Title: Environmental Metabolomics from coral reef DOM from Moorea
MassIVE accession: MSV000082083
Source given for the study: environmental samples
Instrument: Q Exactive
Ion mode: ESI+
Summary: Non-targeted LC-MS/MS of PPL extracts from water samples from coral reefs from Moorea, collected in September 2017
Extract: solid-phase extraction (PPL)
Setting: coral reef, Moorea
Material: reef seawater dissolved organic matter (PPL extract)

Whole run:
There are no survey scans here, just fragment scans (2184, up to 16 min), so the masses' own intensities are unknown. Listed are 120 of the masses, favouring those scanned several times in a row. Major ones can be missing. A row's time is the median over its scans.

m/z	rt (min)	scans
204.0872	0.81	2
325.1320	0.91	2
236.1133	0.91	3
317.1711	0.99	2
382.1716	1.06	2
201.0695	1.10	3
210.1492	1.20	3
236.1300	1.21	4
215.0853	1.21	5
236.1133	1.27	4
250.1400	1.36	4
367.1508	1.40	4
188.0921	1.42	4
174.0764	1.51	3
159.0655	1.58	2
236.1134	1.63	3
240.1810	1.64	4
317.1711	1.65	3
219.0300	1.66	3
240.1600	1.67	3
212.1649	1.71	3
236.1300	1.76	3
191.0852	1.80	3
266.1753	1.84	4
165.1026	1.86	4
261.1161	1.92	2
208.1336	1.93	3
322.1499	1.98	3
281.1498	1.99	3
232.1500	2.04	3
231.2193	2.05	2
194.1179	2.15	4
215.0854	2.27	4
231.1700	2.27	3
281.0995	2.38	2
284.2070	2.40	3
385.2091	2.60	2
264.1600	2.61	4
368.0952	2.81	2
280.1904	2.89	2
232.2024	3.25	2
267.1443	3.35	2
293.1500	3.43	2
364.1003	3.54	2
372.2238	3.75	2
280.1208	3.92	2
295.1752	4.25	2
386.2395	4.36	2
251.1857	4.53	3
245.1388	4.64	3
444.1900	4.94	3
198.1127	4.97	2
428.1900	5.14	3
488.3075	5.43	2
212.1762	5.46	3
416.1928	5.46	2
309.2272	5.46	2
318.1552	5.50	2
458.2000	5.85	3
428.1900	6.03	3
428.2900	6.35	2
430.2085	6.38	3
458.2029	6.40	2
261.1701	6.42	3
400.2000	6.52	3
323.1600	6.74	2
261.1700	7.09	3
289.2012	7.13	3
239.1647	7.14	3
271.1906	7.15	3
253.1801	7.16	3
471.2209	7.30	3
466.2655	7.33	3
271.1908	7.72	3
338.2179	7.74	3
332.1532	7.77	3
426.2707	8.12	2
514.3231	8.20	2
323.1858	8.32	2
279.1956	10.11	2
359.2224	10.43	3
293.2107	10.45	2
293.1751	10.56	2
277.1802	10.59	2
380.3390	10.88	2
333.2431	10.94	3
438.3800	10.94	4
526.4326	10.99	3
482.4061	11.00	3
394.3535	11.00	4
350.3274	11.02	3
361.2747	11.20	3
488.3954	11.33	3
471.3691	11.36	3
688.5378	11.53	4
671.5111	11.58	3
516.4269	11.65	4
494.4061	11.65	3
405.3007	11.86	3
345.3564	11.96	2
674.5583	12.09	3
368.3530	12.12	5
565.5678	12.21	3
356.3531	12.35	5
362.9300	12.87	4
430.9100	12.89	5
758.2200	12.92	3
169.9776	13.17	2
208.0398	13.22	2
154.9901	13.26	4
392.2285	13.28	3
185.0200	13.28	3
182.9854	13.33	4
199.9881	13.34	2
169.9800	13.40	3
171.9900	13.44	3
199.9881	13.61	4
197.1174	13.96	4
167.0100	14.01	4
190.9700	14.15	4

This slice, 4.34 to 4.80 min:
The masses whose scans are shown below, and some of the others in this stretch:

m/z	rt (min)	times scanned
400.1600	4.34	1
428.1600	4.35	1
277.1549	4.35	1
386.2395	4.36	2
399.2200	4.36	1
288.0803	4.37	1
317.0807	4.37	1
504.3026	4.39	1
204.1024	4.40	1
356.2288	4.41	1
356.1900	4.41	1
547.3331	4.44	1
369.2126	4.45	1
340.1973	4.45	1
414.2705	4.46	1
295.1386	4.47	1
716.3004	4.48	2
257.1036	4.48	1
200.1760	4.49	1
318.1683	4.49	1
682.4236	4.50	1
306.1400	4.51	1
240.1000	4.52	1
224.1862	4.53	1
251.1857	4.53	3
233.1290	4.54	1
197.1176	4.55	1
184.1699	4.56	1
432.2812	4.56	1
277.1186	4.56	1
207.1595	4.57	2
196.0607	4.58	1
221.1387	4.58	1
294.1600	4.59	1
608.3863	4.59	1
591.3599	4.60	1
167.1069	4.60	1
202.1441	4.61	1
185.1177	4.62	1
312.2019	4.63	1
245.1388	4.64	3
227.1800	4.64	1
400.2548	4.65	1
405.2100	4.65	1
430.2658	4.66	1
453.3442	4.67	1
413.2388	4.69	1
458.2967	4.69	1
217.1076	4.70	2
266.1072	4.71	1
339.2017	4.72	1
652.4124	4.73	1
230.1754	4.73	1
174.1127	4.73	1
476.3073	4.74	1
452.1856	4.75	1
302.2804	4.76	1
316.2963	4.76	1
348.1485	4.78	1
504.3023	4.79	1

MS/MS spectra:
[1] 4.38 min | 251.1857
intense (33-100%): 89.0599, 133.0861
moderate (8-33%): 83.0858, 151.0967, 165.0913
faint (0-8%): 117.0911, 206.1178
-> Assigned product ions: 151.0967 C6H15O4+, 133.0861 C6H13O3+, 117.0911 C6H13O2+, 89.0599 C4H9O2+, 83.0858 C6H11+. C12H27O5+; most likely C12H26O5 as [M+H]+. No structure assigned. Likely class: Organooxygen compounds.

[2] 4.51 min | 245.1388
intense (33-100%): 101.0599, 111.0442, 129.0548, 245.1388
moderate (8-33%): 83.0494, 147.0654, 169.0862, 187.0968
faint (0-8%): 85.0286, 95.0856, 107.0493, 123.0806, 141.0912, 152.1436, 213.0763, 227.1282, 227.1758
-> Assigned product ions: 187.0968 C9H15O4+, 169.0862 C9H13O3+, 129.0548 C6H9O3+, 111.0442 C6H7O2+, 101.0599 C5H9O2+, 83.0494 C5H7O+. Composition C12H21O5+; not identified further.

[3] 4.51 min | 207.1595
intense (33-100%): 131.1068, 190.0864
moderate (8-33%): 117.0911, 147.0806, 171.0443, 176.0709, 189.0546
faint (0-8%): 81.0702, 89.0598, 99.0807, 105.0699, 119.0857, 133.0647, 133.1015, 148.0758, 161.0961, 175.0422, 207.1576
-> Assigned ions: 131.1068 C7H15O2+, 119.0857 C9H11+, 117.0911 C6H13O2+, 89.0598 C4H9O2+. C10H23O4+; most likely C10H22O4 as [M+H]+. No structure assigned.

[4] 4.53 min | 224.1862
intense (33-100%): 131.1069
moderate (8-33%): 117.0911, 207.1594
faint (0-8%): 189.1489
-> Elutes with scan 3, and together they fit one molecule, C10H22O4, as [M+H]+ there and [M+NH4]+ here. So this ion is probably C10H26NO4+.
Candidates for C10H22O4 [M+NH4]+, with the chance of each: COCC(C)OCC(C)OCC(C)O 0.08; 3-[3-(3-methoxypropoxy)propoxy]propan-1-ol, COCCCOCCCOCCCO 0.07; 1-[1-(2-methoxypropoxy)propan-2-yloxy]propan-2-ol, COC(C)COCC(C)OCC(C)O 0.07; 1-[2-(2-methoxypropoxy)propoxy]propan-2-ol, COC(C)COC(C)COCC(C)O 0.03; other 0.75

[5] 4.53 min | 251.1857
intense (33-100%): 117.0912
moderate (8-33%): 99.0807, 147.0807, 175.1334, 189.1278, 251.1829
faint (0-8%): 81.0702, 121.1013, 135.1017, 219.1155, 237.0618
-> Fragments: 175.1334 C9H19O3+, 117.0912 C6H13O2+, 99.0807 C6H11O+. C12H27O5+; most likely C12H26O5 as [M+H]+. No structure assigned.

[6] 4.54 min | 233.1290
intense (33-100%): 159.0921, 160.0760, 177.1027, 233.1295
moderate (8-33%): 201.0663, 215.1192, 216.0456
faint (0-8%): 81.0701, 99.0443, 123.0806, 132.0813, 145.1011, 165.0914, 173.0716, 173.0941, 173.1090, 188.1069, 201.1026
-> Fragment formulas: 160.0760 C10H10NO+, 159.0921 C10H11N2+. C13H17N2O2+; most likely C13H16N2O2 as [M+H]+. No structure assigned.
Candidates for C13H16N2O2 [M+H]+, with the chance of each: C3:0 Serotonin, CCC(=O)NCCc1c[nH]c2ccc(O)cc12 (in silico) 0.10; other 0.90

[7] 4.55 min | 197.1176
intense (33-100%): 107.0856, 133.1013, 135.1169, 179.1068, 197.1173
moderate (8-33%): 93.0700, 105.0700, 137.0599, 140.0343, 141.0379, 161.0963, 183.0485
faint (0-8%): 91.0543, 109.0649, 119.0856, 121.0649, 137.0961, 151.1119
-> Losses: H2O (water) to 179.1068, H4O2 (two waters) to 161.0963. C11H16O3, seen as [M+H]+. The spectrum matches Loliolide, CC1(C)CC(O)CC2(C)OC(=O)C=C12 (MSI level 2).

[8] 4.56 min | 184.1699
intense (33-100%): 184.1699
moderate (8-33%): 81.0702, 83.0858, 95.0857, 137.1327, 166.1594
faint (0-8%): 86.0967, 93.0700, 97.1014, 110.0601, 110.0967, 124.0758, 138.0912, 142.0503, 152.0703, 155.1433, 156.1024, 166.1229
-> Assigned ions: 166.1594 C11H20N+, 155.1433 C10H19O+, 137.1327 C10H17+, 95.0857 C7H11+, 83.0858 C6H11+, 81.0702 C6H9+. Composition C11H22NO+; not identified further.

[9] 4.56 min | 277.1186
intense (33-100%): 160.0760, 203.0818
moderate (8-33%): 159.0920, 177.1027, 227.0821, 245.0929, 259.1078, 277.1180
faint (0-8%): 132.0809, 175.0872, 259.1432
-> Assigned product ions: 259.1078 C14H15N2O3+, 245.0929 C13H13N2O3+, 203.0818 C11H11N2O2+, 177.1027 C10H13N2O+, 160.0760 C10H10NO+, 159.0920 C10H11N2+. C14H17N2O4+; most likely C14H16N2O4 as [M+H]+. No structure assigned. Likely class: Indoles and derivatives.
Candidates for C14H16N2O4 [M+H]+, with the chance of each: COC(=O)CC(=O)NCCc1c[nH]c2ccc(O)cc12 (in silico) 0.15; Bufobutanoic Acid, O=C(O)CCC(=O)NCCc1c[nH]c2ccc(O)cc12 0.04; other 0.81

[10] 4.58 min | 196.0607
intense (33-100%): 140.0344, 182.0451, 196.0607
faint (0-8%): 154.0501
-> Assigned ions: 182.0451 C8H8NO4+, 154.0501 C7H8NO3+, 140.0344 C6H6NO3+. C9H10NO4+; most likely C9H9NO4 as [M+H]+. No structure assigned.
Candidates for C9H9NO4 [M+H]+, with the chance of each: COC(=O)c1cccc(C(=O)OC)n1 0.37; other 0.63

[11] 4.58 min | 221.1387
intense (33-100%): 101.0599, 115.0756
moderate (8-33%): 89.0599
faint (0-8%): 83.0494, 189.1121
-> Fragment formulas: 115.0756 C6H11O2+, 101.0599 C5H9O2+, 89.0599 C4H9O2+. C10H21O5+; most likely C10H20O5 as [M+H]+. No structure assigned.

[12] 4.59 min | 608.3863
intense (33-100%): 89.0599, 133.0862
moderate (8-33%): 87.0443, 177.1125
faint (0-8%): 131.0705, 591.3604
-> Assigned product ions: 177.1125 C8H17O4+, 133.0862 C6H13O3+, 89.0599 C4H9O2+, 87.0443 C4H7O2+. Formula C26H54O14, ion [M+NH4]+. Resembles HO-PEG13-OH (C(O)COCCOCCOCCOCCOCCOCCOCCOCCOCCOCCOCCOCCO) but not peak for peak; possibly an isomer.

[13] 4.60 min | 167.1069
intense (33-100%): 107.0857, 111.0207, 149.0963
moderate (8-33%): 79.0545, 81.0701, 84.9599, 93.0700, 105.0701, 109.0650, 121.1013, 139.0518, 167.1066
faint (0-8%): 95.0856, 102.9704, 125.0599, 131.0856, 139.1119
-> Fragment formulas: 149.0963 C10H13O+, 121.1013 C9H13+, 107.0857 C8H11+. Composition C10H15O2+; not identified further. May be an in-source fragment.

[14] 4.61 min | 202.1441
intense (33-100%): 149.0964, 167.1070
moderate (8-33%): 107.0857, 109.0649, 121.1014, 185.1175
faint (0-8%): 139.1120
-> Fragments: 185.1175 C10H17O3+, 167.1070 C10H15O2+, 149.0964 C10H13O+, 121.1014 C9H13+, 109.0649 C7H9O+, 107.0857 C8H11+. C10H20NO3+; most likely C10H16O3 as [M+NH4]+. No structure assigned. Likely class: Lactones.
Candidates for C10H16O3 [M+NH4]+, with the chance of each: CC(=O)CCCCC1CCC(=O)O1 (in silico) 0.17; CC(=O)CCC1CC(=O)OC1(C)C 0.03; 6,6-dimethyl-5-(2-oxopropyl)oxan-2-one, CC(=O)CC1CCC(=O)OC1(C)C 0.03; other 0.77

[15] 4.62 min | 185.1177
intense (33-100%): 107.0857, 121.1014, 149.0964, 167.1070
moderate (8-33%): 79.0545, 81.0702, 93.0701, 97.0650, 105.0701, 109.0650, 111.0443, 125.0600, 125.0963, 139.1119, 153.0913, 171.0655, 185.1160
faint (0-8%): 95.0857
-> Appears at about the same time as scan 14, and together they fit one molecule, C10H16O3, as [M+NH4]+ there and [M+H]+ here. So this ion is probably C10H17O3+.

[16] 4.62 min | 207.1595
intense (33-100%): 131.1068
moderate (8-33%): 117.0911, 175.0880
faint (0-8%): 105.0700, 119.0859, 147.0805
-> Assigned ions: 131.1068 C7H15O2+, 119.0859 C9H11+, 117.0911 C6H13O2+. C10H23O4+; most likely C10H22O4 as [M+H]+. No structure assigned.
Candidates for C10H22O4 [M+H]+, with the chance of each: COCC(C)OCC(C)OCC(C)O 0.16; 3-[3-(3-methoxypropoxy)propoxy]propan-1-ol, COCCCOCCCOCCCO 0.04; other 0.80

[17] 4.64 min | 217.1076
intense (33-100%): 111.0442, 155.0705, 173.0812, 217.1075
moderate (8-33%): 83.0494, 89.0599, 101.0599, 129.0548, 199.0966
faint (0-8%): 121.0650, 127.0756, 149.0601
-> Assigned product ions: 173.0812 C8H13O4+, 155.0705 C8H11O3+, 129.0548 C6H9O3+, 111.0442 C6H7O2+. Composition C10H17O5+; not identified further.

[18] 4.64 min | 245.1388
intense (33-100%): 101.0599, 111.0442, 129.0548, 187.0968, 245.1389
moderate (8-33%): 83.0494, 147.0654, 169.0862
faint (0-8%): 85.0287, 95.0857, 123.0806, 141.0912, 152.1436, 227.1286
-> Assigned ions: 187.0968 C9H15O4+, 129.0548 C6H9O3+, 111.0442 C6H7O2+, 101.0599 C5H9O2+. Composition C12H21O5+; not identified further.

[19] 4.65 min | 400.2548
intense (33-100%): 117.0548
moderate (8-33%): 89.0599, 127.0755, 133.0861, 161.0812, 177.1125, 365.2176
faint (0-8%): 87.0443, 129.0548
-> Fragments: 133.0861 C6H13O3+, 127.0755 C7H11O2+, 117.0548 C5H9O3+, 89.0599 C4H9O2+. C17H38NO9+; most likely C17H34O9 as [M+NH4]+. No structure assigned.
Candidates for C17H34O9 [M+NH4]+, with the chance of each: CCOC(=O)CCOCCOCCOCCOCCOCCOCCO 0.19; CCOCCOCCOCCOCCOCCOCCOCC(=O)OC 0.05; other 0.76

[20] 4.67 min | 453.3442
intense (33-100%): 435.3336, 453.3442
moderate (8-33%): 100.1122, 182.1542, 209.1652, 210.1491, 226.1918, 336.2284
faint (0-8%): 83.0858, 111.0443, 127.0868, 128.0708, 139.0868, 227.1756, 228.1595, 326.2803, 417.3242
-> Peaks explained: 435.3336 C24H43N4O3+, 209.1652 C12H21N2O+. Composition C24H45N4O4+; not identified further. Likely class: Lactams.

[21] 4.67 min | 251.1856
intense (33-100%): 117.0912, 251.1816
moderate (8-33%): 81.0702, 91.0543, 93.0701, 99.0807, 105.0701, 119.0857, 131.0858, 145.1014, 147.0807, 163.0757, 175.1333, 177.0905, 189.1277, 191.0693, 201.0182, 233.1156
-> Assigned product ions: 119.0857 C9H11+, 117.0912 C6H13O2+, 105.0701 C8H9+. C12H27O5+; most likely C12H26O5 as [M+H]+. No structure assigned.

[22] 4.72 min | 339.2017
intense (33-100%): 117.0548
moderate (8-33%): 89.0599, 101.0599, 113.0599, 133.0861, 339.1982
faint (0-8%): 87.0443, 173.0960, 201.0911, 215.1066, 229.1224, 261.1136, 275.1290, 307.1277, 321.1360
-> Fragment formulas: 117.0548 C5H9O3+, 113.0599 C6H9O2+, 101.0599 C5H9O2+, 89.0599 C4H9O2+. C15H31O8+; most likely C15H30O8 as [M+H]+. No structure assigned.

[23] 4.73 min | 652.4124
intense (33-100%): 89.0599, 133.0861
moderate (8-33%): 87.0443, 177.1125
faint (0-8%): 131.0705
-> Assigned ions: 133.0861 C6H13O3+, 89.0599 C4H9O2+. Tentative: HO-PEG14-OH (C28H58O15, [M+NH4]+), C(COCCOCCOCCOCCOCCOCCOCCOCCOCCOCCOCCO)OCCOCCO, or a close isomer.

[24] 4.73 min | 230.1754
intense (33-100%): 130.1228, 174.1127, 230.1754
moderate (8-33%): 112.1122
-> Assigned product ions: 174.1127 C8H16NO3+, 130.1228 C7H16NO+, 112.1122 C7H14N+. Composition C12H24NO3+; not identified further. May be an in-source fragment.

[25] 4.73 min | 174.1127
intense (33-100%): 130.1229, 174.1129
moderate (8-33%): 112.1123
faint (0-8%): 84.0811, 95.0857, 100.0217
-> Fragment formulas: 130.1229 C7H16NO+, 112.1123 C7H14N+. Composition C8H16NO3+; not identified further. May be an in-source fragment.

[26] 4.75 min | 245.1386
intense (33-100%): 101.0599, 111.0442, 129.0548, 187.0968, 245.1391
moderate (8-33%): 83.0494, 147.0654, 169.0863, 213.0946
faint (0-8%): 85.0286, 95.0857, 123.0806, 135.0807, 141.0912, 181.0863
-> Fragment formulas: 187.0968 C9H15O4+, 169.0863 C9H13O3+, 129.0548 C6H9O3+, 111.0442 C6H7O2+, 101.0599 C5H9O2+, 83.0494 C5H7O+. Composition C12H21O5+; not identified further.

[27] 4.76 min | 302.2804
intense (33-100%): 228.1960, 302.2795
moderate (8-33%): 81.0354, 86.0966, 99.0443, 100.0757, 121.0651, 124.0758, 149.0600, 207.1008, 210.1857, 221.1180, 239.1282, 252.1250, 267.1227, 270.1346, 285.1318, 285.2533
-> Mass differences fit NH3 to 285.2533. Ranked ion formulas (unconfirmed): C16H36N3O2+ 0.64. Top candidate: [M+H]+ of C16H35N3O2. If C16H36N3O2+: peaks explained: 228.1960 C13H26NO2+, 210.1857 C13H24NO+, 86.0966 C5H12N+. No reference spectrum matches.

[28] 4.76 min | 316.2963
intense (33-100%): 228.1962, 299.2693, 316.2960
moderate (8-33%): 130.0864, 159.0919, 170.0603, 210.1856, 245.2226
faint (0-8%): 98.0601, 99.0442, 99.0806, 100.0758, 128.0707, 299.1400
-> Assigned ions: 299.2693 C17H35N2O2+, 245.2226 C13H29N2O2+, 228.1962 C13H26NO2+, 130.0864 C6H12NO2+, 128.0707 C6H10NO2+, 99.0442 C5H7O2+. C17H38N3O2+; most likely C17H37N3O2 as [M+H]+. No structure assigned.

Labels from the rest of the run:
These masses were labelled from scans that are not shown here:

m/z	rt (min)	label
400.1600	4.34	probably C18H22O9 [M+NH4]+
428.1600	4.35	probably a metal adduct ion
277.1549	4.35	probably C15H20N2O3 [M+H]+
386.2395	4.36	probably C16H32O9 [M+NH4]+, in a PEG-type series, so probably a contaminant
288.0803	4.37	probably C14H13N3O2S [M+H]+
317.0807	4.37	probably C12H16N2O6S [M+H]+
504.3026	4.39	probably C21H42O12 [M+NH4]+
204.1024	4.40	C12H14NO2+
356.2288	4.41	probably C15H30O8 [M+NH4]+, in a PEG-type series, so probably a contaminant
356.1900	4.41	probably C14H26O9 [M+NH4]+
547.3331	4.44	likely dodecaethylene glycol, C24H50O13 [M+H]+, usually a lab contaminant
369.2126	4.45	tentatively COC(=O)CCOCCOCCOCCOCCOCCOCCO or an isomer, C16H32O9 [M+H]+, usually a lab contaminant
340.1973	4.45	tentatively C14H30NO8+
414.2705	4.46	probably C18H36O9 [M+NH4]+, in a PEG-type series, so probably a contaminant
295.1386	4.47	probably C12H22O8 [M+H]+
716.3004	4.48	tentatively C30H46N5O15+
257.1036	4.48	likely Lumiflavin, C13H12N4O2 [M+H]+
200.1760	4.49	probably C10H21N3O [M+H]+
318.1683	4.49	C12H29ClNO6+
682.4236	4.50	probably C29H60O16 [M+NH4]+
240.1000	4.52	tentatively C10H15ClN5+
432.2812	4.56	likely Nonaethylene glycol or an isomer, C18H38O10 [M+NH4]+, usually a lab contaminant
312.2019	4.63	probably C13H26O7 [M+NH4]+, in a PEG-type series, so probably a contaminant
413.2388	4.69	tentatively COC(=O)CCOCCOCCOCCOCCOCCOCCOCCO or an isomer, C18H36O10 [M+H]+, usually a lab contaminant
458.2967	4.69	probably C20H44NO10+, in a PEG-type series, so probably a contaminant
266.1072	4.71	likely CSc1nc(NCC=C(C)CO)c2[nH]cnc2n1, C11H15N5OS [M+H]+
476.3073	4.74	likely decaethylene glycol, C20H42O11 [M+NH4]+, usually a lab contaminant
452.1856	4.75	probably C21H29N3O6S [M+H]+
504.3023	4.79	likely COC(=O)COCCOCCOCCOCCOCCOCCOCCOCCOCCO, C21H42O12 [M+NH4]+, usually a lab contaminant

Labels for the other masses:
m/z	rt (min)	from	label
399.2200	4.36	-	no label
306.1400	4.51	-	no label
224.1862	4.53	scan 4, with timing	probably [M+NH4]+ of the molecule that gives 207.1595 (C10H22O4)
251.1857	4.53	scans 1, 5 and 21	probably C12H26O5 [M+H]+
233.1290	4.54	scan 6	probably C13H16N2O2 [M+H]+
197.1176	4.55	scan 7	putatively Loliolide, C11H16O3 [M+H]+
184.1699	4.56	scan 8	C11H22NO+
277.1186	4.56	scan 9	probably C14H16N2O4 [M+H]+
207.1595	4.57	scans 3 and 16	probably C10H22O4 [M+H]+
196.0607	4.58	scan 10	probably C9H9NO4 [M+H]+
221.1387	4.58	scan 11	probably C10H20O5 [M+H]+, in a PEG-type series, so probably a contaminant
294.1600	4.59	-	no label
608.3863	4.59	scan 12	tentatively HO-PEG13-OH or an isomer, C26H54O14 [M+NH4]+, usually a lab contaminant
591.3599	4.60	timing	probably [M+H]+ of the molecule that gives 608.3863 (tentatively HO-PEG13-OH or an isomer), usually a lab contaminant
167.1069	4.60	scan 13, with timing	probably [M+H-H2O]+ of the molecule that gives 185.1177 (C10H16O3)
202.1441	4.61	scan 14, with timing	probably [M+NH4]+ of the molecule that gives 185.1177 (C10H16O3)
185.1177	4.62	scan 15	probably C10H16O3 [M+H]+
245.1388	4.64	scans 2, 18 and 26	C12H21O5+
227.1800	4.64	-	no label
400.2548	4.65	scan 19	probably C17H34O9 [M+NH4]+, in a PEG-type series, so probably a contaminant
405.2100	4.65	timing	probably [M+Na]+ of the molecule that gives 400.2548 (C17H34O9), in a PEG-type series, so probably a contaminant
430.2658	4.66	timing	probably [M+NH4]+ of the molecule that gives 413.2388 (tentatively COC(=O)CCOCCOCCOCCOCCOCCOCCOCCO or an isomer), usually a lab contaminant
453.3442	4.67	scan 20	C24H45N4O4+
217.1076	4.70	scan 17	C10H17O5+
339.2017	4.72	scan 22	probably C15H30O8 [M+H]+
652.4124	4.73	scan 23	tentatively HO-PEG14-OH or an isomer, C28H58O15 [M+NH4]+, usually a lab contaminant
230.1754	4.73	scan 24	C12H24NO3+
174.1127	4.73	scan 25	C8H16NO3+
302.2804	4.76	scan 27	no label
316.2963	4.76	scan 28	probably C17H37N3O2 [M+H]+
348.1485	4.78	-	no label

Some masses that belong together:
- At 4.57 min, 2 masses probably come from one molecule, C10H22O4: 207.1595 [M+H]+ and 224.1862 [M+NH4]+.
- At 4.59 min, 2 masses probably come from one molecule, tentatively HO-PEG13-OH or an isomer (C26H54O14), usually a lab contaminant: 608.3863 [M+NH4]+ and 591.3599 [M+H]+.
- At 4.62 min, 3 masses probably come from one molecule, C10H16O3: 185.1177 [M+H]+, 202.1441 [M+NH4]+ and 167.1069 [M+H-H2O]+.
- At 4.65 min, 2 masses probably come from one molecule, C17H34O9, in a PEG-type series, so probably a contaminant: 400.2548 [M+NH4]+ and 405.2100 [M+Na]+.
- At 4.69 min, 2 masses probably come from one molecule, tentatively COC(=O)CCOCCOCCOCCOCCOCCOCCOCCO or an isomer (C18H36O10), usually a lab contaminant: 413.2388 [M+H]+ and 430.2658 [M+NH4]+.